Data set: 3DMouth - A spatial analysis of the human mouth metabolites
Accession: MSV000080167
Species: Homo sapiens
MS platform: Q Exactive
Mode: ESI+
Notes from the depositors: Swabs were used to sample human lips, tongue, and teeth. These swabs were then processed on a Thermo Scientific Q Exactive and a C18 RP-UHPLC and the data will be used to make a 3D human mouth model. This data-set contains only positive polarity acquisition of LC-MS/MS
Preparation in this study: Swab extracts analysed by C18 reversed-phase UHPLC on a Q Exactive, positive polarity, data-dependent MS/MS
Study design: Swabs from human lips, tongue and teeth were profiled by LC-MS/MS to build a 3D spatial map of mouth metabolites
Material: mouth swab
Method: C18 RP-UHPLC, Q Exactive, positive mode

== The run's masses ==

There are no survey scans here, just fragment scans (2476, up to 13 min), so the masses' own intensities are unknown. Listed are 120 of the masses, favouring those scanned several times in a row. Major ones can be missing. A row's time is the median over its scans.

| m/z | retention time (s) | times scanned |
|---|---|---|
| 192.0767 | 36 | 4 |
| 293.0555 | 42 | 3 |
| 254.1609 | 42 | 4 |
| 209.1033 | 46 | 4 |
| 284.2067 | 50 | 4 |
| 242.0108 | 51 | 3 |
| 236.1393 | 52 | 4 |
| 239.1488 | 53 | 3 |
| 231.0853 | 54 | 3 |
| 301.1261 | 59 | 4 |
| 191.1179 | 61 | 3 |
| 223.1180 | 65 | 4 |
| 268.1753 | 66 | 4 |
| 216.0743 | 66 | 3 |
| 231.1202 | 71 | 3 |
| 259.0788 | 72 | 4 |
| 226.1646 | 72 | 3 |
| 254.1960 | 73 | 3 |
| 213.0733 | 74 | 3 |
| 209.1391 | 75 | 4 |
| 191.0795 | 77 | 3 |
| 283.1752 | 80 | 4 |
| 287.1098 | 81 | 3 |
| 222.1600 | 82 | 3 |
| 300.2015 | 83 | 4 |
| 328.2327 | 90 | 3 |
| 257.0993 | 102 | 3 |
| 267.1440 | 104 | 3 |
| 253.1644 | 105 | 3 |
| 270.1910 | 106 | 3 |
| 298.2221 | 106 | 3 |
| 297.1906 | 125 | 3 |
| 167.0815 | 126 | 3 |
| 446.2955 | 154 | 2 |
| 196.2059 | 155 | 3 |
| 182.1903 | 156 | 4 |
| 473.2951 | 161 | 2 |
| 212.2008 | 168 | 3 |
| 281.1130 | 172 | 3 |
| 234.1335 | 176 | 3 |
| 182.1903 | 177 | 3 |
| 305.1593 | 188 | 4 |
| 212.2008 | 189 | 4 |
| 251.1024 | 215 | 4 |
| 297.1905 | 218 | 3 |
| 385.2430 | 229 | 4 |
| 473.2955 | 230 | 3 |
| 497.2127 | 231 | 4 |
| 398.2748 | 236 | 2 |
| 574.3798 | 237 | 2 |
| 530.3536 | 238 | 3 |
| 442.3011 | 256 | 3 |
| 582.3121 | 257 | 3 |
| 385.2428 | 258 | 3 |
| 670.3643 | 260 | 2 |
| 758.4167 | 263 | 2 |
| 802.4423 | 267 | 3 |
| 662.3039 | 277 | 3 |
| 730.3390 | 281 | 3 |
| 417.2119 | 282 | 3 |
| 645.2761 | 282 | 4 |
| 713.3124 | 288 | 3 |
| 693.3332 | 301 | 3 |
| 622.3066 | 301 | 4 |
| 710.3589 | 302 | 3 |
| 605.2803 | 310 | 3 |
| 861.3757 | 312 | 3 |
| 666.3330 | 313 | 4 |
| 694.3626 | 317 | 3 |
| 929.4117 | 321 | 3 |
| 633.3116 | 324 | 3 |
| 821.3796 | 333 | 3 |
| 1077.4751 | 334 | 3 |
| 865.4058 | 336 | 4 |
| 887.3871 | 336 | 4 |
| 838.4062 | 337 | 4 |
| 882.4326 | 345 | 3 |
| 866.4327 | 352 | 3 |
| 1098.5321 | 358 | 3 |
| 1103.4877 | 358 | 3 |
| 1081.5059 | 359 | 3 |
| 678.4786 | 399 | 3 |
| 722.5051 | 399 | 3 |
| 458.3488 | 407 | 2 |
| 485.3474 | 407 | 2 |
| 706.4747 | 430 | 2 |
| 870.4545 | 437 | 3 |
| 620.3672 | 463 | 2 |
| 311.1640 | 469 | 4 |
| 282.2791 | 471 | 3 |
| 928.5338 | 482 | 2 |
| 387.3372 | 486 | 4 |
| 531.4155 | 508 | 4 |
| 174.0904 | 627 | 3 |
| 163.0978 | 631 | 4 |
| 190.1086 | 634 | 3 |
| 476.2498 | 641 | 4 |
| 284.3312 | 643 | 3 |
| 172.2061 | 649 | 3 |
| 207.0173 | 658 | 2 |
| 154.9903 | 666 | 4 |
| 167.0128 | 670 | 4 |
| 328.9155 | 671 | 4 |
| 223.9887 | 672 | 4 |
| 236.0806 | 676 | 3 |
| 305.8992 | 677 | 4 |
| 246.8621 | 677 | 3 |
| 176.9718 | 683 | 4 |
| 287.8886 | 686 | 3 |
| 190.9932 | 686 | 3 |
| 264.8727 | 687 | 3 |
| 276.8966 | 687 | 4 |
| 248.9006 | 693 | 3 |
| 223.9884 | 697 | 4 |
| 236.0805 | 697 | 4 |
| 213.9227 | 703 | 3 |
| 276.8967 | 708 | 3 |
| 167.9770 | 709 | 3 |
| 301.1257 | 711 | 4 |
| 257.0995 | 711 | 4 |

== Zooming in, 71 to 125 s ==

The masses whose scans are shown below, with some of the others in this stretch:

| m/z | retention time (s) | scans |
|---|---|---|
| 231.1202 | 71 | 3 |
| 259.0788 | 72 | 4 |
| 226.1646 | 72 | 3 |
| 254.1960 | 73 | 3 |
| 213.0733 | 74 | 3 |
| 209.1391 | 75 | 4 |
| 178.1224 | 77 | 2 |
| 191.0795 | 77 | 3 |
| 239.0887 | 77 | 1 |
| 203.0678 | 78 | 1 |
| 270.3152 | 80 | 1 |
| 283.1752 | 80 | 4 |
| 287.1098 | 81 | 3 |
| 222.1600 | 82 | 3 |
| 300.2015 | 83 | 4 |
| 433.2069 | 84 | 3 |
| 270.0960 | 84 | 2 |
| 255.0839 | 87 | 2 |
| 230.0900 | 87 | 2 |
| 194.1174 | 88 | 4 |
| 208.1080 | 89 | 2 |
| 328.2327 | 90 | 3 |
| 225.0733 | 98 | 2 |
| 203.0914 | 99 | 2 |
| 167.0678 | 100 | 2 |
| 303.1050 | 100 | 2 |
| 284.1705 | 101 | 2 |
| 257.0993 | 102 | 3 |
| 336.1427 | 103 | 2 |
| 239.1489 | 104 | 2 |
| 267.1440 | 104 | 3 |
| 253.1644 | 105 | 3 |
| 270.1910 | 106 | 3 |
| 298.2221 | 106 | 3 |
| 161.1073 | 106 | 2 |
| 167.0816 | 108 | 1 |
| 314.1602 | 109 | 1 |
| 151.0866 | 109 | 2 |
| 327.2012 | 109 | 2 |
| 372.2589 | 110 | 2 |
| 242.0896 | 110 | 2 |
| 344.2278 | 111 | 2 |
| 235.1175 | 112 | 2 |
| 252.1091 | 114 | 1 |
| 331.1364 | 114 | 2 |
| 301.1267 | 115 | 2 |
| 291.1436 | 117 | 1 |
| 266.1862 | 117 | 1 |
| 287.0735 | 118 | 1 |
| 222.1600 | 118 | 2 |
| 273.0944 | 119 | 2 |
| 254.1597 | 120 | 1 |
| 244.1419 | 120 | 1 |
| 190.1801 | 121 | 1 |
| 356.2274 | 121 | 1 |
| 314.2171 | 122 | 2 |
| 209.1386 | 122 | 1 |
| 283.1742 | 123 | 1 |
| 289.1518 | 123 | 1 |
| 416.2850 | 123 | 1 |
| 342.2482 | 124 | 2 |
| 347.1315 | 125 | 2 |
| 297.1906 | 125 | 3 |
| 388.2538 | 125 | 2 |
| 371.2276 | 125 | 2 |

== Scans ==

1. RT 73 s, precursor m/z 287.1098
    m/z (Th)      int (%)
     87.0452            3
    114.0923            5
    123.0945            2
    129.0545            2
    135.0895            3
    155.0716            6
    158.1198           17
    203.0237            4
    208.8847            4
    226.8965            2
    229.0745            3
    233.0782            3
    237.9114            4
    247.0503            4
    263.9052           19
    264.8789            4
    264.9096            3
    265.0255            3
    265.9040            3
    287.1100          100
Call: Precursor loses 3 H2O to 233.0782. By mass alone: 87.0452 C4H7O2+. Formula: undetermined. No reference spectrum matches.

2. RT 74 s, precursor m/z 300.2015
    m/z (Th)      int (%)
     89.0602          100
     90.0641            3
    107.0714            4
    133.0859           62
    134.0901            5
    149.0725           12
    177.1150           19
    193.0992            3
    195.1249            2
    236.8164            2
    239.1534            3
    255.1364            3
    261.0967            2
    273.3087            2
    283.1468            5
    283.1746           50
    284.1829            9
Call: Fragment formulas: 283.1746 C12H27O7+, 89.0602 C4H9O2+. Hexaethylene glycol, OCCOCCOCCOCCOCCOCCO; C12H26O7, [M+NH4]+. No standard was run. Class: Organooxygen compounds.
Chance of each structure for C12H26O7 [M+NH4]+:
  Hexaethylene glycol, OCCOCCOCCOCCOCCOCCO (93%)
  other (7%)

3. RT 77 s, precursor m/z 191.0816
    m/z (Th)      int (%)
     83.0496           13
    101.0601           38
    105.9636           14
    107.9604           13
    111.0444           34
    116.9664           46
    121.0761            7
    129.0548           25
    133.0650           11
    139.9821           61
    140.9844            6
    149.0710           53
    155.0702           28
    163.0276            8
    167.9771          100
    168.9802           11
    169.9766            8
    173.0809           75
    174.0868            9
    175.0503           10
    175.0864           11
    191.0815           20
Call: Precursor loses C2H2O to 149.0710. Ion formula probably C10H11N2O2+. Another ion of the same compound would help confirm this. Some main peaks are unassigned, so the spectrum may be mixed.

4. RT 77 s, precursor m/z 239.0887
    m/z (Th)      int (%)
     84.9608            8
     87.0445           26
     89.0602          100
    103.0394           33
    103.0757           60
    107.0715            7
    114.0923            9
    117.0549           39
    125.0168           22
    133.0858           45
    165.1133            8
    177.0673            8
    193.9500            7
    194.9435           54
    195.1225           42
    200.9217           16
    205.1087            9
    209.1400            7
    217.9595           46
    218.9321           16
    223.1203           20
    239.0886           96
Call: Tentatively Lactone G (AA-DEG), O=C1CCCCC(=O)OCCOCCO1 (C10H16O5, [M+Na]+). Another ion of the same compound would help confirm this.

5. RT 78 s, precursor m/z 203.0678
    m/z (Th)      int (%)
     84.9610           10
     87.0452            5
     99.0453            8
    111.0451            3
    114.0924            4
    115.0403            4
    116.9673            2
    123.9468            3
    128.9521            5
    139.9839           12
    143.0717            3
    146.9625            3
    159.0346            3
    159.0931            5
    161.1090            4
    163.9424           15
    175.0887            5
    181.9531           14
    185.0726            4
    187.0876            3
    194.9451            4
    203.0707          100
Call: By mass alone: 111.0451 C6H7O2+, 99.0453 C5H7O2+, 87.0452 C4H7O2+. Formula: undetermined. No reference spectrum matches.

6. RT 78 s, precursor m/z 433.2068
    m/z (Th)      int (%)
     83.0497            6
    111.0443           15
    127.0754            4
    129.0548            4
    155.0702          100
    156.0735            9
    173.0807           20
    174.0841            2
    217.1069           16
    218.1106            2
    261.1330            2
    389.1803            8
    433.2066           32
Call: Fragment formulas: 389.1803 C18H29O9+, 217.1069 C10H17O5+, 173.0807 C8H13O4+, 127.0754 C7H11O2+, 111.0443 C6H7O2+, 83.0497 C5H7O+. Tentatively 1,4,7,14,17,20-hexaoxacyclohexacosane-8,13,21,26-tetrone, O=C1CCCCC(=O)OCCOCCOC(=O)CCCCC(=O)OCCOCCO1 (C20H32O10, [M+H]+).
Chance of each structure for C20H32O10 [M+H]+:
  1,4,7,14,17,20-hexaoxacyclohexacosane-8,13,21,26-tetrone, O=C1CCCCC(=O)OCCOCCOC(=O)CCCCC(=O)OCCOCCO1 (67%)
  other (33%)

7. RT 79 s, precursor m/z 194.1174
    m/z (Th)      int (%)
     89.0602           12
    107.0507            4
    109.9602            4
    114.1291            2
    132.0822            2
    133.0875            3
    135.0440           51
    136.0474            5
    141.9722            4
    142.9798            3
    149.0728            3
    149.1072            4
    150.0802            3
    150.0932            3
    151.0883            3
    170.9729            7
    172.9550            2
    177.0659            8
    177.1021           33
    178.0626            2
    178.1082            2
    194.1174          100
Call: Peaks explained: 135.0440 C8H7O2+, 132.0822 C9H10N+, 107.0507 C7H7O+. Ion formula C11H16NO2+; adduct and structure open.

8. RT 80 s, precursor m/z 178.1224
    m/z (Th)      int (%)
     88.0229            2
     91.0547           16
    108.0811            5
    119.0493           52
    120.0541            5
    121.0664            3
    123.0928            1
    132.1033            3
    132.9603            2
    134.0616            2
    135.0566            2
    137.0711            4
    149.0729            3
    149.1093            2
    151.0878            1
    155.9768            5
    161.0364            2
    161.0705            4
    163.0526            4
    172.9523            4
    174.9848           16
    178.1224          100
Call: Fragments: 119.0493 C8H7O+, 108.0811 C7H10N+, 91.0547 C7H7+. Ion formula C11H16NO+; adduct and structure open.

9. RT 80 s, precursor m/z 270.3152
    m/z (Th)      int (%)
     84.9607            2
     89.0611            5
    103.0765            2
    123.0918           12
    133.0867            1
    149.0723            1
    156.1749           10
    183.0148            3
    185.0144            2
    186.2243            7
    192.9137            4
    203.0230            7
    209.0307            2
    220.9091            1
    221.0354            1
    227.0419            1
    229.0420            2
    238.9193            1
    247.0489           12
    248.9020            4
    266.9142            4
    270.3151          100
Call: Ion formula probably C18H40N+. A better scan would help confirm this.

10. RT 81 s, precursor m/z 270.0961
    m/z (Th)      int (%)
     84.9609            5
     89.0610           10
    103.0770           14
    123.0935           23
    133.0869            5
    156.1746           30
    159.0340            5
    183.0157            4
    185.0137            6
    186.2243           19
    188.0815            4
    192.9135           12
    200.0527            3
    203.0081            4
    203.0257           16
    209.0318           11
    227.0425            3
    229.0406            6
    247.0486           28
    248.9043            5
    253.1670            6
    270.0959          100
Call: By mass alone: 89.0610 C4H9O2+. Possible markers: 89.0610 (polyethylene glycol unit). Formula: undetermined. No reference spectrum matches.

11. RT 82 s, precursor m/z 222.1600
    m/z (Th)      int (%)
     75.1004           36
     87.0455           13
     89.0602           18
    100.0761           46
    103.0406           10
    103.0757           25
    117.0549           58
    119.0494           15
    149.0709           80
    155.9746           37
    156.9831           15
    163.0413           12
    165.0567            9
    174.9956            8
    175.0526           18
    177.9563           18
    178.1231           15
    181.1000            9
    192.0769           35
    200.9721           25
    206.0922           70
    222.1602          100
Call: Fragment formulas: 149.0709 C8H9N2O+, 100.0761 C5H10NO+. C12H20N3O+; most likely C12H19N3O as [M+H]+. No structure assigned. Some main peaks are unassigned, so the spectrum may be mixed.

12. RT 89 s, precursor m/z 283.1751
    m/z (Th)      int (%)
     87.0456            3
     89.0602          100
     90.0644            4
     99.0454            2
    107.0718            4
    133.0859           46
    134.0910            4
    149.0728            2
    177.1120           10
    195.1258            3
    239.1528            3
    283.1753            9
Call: This mass peaks at the same time as that of scan 2, and together they fit one molecule, C12H26O7, as [M+NH4]+ there and [M+H]+ here. Assigned ions: 177.1120 C8H17O4+, 89.0602 C4H9O2+, 87.0456 C4H7O2+. Hexaethylene glycol, C12H26O7, [M+H]+, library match (level 2). SMILES OCCOCCOCCOCCOCCOCCO A positional isomer or stereoisomer could give the same spectrum.

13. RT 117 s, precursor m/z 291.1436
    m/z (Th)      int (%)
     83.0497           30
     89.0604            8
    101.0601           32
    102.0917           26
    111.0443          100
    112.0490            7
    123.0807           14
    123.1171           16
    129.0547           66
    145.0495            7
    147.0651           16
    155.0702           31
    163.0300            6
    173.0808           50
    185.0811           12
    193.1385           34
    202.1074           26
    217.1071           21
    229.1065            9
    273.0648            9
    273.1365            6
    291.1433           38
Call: Peaks explained: 129.0547 C6H9O3+, 111.0443 C6H7O2+. C13H23O7+; most likely C13H22O7 as [M+H]+. No structure assigned.

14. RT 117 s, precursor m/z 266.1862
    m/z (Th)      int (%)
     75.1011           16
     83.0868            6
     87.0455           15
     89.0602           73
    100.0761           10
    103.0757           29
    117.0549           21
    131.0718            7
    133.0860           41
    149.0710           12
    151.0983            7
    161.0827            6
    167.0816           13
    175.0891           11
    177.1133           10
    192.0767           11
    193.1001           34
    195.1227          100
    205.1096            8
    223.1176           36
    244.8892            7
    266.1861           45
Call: Ion formula C14H24N3O2+; adduct and structure open. A better scan would help confirm this. Some main peaks are unassigned, so the spectrum may be mixed.

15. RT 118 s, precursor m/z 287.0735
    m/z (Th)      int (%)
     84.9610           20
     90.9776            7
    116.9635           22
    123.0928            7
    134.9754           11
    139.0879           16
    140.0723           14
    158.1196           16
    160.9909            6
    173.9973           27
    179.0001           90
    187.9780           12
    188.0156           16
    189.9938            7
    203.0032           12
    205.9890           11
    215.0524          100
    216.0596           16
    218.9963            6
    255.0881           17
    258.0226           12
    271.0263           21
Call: Reads as iron adduct ion (FeC15H19O2+).

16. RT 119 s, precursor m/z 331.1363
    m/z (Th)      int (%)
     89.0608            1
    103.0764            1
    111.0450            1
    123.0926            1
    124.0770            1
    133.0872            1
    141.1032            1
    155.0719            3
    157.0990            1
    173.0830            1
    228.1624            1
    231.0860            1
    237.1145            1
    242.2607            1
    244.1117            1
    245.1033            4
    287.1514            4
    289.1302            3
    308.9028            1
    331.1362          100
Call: C13H24NaO8+; most likely C13H24O8 as [M+Na]+. No structure assigned. Another ion of the same compound would help confirm this.

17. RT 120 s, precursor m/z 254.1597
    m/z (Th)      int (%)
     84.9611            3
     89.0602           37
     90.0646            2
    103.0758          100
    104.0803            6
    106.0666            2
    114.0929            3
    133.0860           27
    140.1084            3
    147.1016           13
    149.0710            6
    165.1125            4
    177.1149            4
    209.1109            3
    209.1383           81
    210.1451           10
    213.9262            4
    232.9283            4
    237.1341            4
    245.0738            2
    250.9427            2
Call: Precursor loses CH3NO to 209.1383. Fragments: 209.1383 C9H21O5+, 103.0758 C5H11O2+, 89.0602 C4H9O2+. Tentatively 2-[2-[2-(2-methoxyethoxy)ethoxy]ethoxy]ethyl formate, COCCOCCOCCOCCOC=O or a related isomer (C10H20O6, [M+NH4]+). Class: Carboxylic acids and derivatives.
Chance of each structure for C10H20O6 [M+NH4]+:
  2-[2-[2-(2-methoxyethoxy)ethoxy]ethoxy]ethyl formate, COCCOCCOCCOCCOC=O (35%)
  other (65%)

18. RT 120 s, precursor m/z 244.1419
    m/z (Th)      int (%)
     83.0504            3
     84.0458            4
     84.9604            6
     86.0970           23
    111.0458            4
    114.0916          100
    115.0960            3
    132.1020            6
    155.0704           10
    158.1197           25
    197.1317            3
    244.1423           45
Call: C12H19N3NaO+; most likely C12H19N3O as [M+Na]+. No structure assigned. Another ion of the same compound would help confirm this.

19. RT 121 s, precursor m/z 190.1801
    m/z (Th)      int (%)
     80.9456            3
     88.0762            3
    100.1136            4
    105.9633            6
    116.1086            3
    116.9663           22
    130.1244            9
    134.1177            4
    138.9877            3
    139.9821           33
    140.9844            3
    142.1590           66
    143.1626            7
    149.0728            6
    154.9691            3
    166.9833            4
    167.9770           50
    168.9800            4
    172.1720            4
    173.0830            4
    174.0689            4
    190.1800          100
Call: Peaks explained: 142.1590 C9H20N+, 134.1177 C6H16NO2+, 100.1136 C6H14N+, 88.0762 C4H10NO+. C10H24NO2+; most likely C10H23NO2 as [M+H]+. No structure assigned.

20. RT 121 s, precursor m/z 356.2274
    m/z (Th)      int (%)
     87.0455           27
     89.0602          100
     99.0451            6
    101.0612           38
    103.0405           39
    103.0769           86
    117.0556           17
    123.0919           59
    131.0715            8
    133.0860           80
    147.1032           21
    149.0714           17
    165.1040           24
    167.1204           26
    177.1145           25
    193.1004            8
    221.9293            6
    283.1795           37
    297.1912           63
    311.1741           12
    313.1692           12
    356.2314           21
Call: Ion formula probably C15H34NO8+. The call may need more than this one scan.

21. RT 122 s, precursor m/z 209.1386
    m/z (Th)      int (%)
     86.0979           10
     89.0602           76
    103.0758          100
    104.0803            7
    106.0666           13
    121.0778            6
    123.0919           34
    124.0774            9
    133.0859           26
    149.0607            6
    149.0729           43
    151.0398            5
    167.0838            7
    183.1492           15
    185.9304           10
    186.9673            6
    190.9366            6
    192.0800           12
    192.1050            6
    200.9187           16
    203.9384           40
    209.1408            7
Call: Peaks explained: 103.0758 C5H11O2+, 89.0602 C4H9O2+. Ion formula C9H21O5+; adduct and structure open. Class: Organooxygen compounds. May be an in-source fragment.

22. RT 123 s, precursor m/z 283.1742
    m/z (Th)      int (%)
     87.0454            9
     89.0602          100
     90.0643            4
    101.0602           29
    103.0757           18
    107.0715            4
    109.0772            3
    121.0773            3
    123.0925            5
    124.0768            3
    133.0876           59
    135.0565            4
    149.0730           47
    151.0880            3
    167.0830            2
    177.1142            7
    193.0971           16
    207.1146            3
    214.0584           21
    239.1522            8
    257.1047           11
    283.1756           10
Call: Fragment formulas: 103.0757 C5H11O2+, 101.0602 C5H9O2+, 89.0602 C4H9O2+, 87.0454 C4H7O2+. Tentatively Hexaethylene glycol, OCCOCCOCCOCCOCCOCCO (C12H26O7, [M+H]+).

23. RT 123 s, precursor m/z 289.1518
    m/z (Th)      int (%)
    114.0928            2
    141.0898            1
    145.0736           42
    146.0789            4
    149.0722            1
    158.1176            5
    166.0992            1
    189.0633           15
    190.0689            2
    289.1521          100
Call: Assigned ions: 189.0633 C8H10N2NaO2+, 158.1176 C8H16NO2+, 145.0736 C7H10N2Na+, 114.0928 C6H12NO+. Ion formula probably C14H22N2NaO3+.

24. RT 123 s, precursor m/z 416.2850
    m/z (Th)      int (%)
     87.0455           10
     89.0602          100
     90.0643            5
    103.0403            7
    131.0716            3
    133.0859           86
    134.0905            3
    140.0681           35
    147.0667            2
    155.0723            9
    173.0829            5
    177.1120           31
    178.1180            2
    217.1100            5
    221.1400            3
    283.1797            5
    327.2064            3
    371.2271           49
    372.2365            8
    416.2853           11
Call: Precursor loses C2H7N to 371.2271. C18H42NO9+; most likely C18H38O9 as [M+NH4]+. No structure assigned. Class: Organooxygen compounds. A better scan would help confirm this.
Chance of each structure for C18H38O9 [M+NH4]+:
  3,6,9,12,15,18,21,24-octaoxahexacosan-1-ol, CCOCCOCCOCCOCCOCCOCCOCCOCCO (30%)
  other (70%)

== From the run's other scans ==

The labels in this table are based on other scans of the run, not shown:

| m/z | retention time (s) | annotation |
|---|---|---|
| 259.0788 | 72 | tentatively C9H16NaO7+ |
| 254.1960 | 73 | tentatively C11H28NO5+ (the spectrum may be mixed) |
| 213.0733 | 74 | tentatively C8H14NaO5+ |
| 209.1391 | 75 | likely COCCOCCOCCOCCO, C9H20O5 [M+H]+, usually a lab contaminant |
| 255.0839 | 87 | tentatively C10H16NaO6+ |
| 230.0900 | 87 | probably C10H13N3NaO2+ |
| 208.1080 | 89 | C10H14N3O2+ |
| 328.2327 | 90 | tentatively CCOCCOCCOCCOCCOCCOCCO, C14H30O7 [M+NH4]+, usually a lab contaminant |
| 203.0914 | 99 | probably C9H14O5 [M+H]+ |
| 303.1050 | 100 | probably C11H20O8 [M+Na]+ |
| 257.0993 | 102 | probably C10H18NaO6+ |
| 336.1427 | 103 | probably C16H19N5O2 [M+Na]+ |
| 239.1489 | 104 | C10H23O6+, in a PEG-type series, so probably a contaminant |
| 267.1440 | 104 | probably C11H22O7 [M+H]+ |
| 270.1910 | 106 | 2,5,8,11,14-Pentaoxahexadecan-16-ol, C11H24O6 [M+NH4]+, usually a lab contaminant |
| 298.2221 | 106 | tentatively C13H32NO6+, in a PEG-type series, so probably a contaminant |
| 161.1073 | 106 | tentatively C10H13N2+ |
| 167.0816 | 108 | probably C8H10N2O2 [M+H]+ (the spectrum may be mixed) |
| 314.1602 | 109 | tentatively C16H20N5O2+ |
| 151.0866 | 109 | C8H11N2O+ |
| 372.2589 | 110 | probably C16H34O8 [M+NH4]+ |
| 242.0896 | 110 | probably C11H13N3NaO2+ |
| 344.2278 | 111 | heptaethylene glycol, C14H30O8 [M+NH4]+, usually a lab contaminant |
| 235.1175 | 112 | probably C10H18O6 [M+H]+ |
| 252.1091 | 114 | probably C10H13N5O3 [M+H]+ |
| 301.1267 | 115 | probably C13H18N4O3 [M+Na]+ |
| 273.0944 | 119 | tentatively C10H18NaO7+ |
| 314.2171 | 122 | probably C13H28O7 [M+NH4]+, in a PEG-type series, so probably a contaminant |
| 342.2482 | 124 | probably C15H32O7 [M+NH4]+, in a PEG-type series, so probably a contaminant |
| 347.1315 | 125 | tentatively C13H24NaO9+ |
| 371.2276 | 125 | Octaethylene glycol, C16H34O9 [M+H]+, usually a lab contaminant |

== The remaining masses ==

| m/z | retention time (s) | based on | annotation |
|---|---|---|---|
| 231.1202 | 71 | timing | probably [M+Na]+ of the molecule that gives 209.1391 (likely COCCOCCOCCOCCO), usually a lab contaminant |
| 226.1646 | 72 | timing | probably [M+NH4]+ of the molecule that gives 209.1391 (likely COCCOCCOCCOCCO), usually a lab contaminant |
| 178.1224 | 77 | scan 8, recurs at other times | C11H16NO+ (perhaps background, or a peak's tail) |
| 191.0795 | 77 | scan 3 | tentatively C10H11N2O2+ (the spectrum may be mixed) |
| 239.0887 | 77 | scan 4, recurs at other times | tentatively Lactone G (AA-DEG), C10H16O5 [M+Na]+, usually a lab contaminant (perhaps background, or a peak's tail) |
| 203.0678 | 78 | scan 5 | no label |
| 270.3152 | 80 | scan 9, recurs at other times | tentatively C18H40N+ (perhaps background, or a peak's tail) |
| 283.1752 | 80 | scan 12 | putatively Hexaethylene glycol, C12H26O7 [M+H]+, usually a lab contaminant |
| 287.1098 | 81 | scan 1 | no label |
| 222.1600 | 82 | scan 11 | probably C12H19N3O [M+H]+ (the spectrum may be mixed) |
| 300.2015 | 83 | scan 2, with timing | probably [M+NH4]+ of the molecule that gives 283.1752 (putatively Hexaethylene glycol), usually a lab contaminant |
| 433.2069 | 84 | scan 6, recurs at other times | tentatively 1,4,7,14,17,20-hexaoxacyclohexacosane-8,13,21,26-tetrone, C20H32O10 [M+H]+, usually a lab contaminant (perhaps background, or a peak's tail) |
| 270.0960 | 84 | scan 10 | no label |
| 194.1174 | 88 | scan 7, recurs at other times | C11H16NO2+ (perhaps background, or a peak's tail) |
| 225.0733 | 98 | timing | probably [M+Na]+ of the molecule that gives 203.0914 (C9H14O5) |
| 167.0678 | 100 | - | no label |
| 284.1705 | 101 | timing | probably [M+NH4]+ of the molecule that gives 267.1440 (C11H22O7) |
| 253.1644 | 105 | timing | probably [M+H]+ of the molecule that gives 270.1910 (2,5,8,11,14-Pentaoxahexadecan-16-ol), usually a lab contaminant |
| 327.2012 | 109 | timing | probably [M+H]+ of the molecule that gives 344.2278 (heptaethylene glycol), usually a lab contaminant |
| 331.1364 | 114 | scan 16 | probably C13H24O8 [M+Na]+ |
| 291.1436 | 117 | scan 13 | probably C13H22O7 [M+H]+ |
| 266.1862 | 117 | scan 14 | probably C14H24N3O2+ (the spectrum may be mixed) |
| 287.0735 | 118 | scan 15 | probably an iron adduct ion |
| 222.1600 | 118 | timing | probably [M+H]+ of the molecule that gives 244.1419 (C12H19N3O) |
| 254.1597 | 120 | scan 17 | tentatively 2-[2-[2-(2-methoxyethoxy)ethoxy]ethoxy]ethyl formate or an isomer, C10H20O6 [M+NH4]+, usually a lab contaminant |
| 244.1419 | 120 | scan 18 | probably C12H19N3O [M+Na]+ |
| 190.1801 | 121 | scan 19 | probably C10H23NO2 [M+H]+ |
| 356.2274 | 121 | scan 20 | tentatively C15H34NO8+ |
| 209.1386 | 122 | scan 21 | C9H21O5+ |
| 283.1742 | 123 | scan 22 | tentatively Hexaethylene glycol, C12H26O7 [M+H]+, usually a lab contaminant |
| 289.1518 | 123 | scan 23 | tentatively C14H22N2NaO3+ |
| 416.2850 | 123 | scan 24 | probably C18H38O9 [M+NH4]+ |
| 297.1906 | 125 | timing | probably [M+H]+ of the molecule that gives 314.2171 (C13H28O7), in a PEG-type series, so probably a contaminant |
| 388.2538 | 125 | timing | probably [M+NH4]+ of the molecule that gives 371.2276 (Octaethylene glycol), usually a lab contaminant |

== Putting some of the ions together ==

- At 75 s, 3 masses probably come from one molecule, likely COCCOCCOCCOCCO (C9H20O5), usually a lab contaminant: 209.1391 [M+H]+, 231.1202 [M+Na]+ and 226.1646 [M+NH4]+.
- At 80 s, 2 masses probably come from one molecule, putatively Hexaethylene glycol (C12H26O7), usually a lab contaminant: 283.1752 [M+H]+ and 300.2015 [M+NH4]+.
- At 99 s, 2 masses probably come from one molecule, C9H14O5: 203.0914 [M+H]+ and 225.0733 [M+Na]+.
- At 104 s, 2 masses probably come from one molecule, C11H22O7: 267.1440 [M+H]+ and 284.1705 [M+NH4]+.
- At 106 s, 2 masses probably come from one molecule, 2,5,8,11,14-Pentaoxahexadecan-16-ol (C11H24O6), usually a lab contaminant: 270.1910 [M+NH4]+ and 253.1644 [M+H]+.
- At 111 s, 2 masses probably come from one molecule, heptaethylene glycol (C14H30O8), usually a lab contaminant: 344.2278 [M+NH4]+ and 327.2012 [M+H]+.
- At 120 s, 2 masses probably come from one molecule, C12H19N3O: 244.1419 [M+Na]+ and 222.1600 [M+H]+.
- At 122 s, 2 masses probably come from one molecule, C13H28O7, in a PEG-type series, so probably a contaminant: 314.2171 [M+NH4]+ and 297.1906 [M+H]+.
- At 125 s, 2 masses probably come from one molecule, Octaethylene glycol (C16H34O9), usually a lab contaminant: 371.2276 [M+H]+ and 388.2538 [M+NH4]+.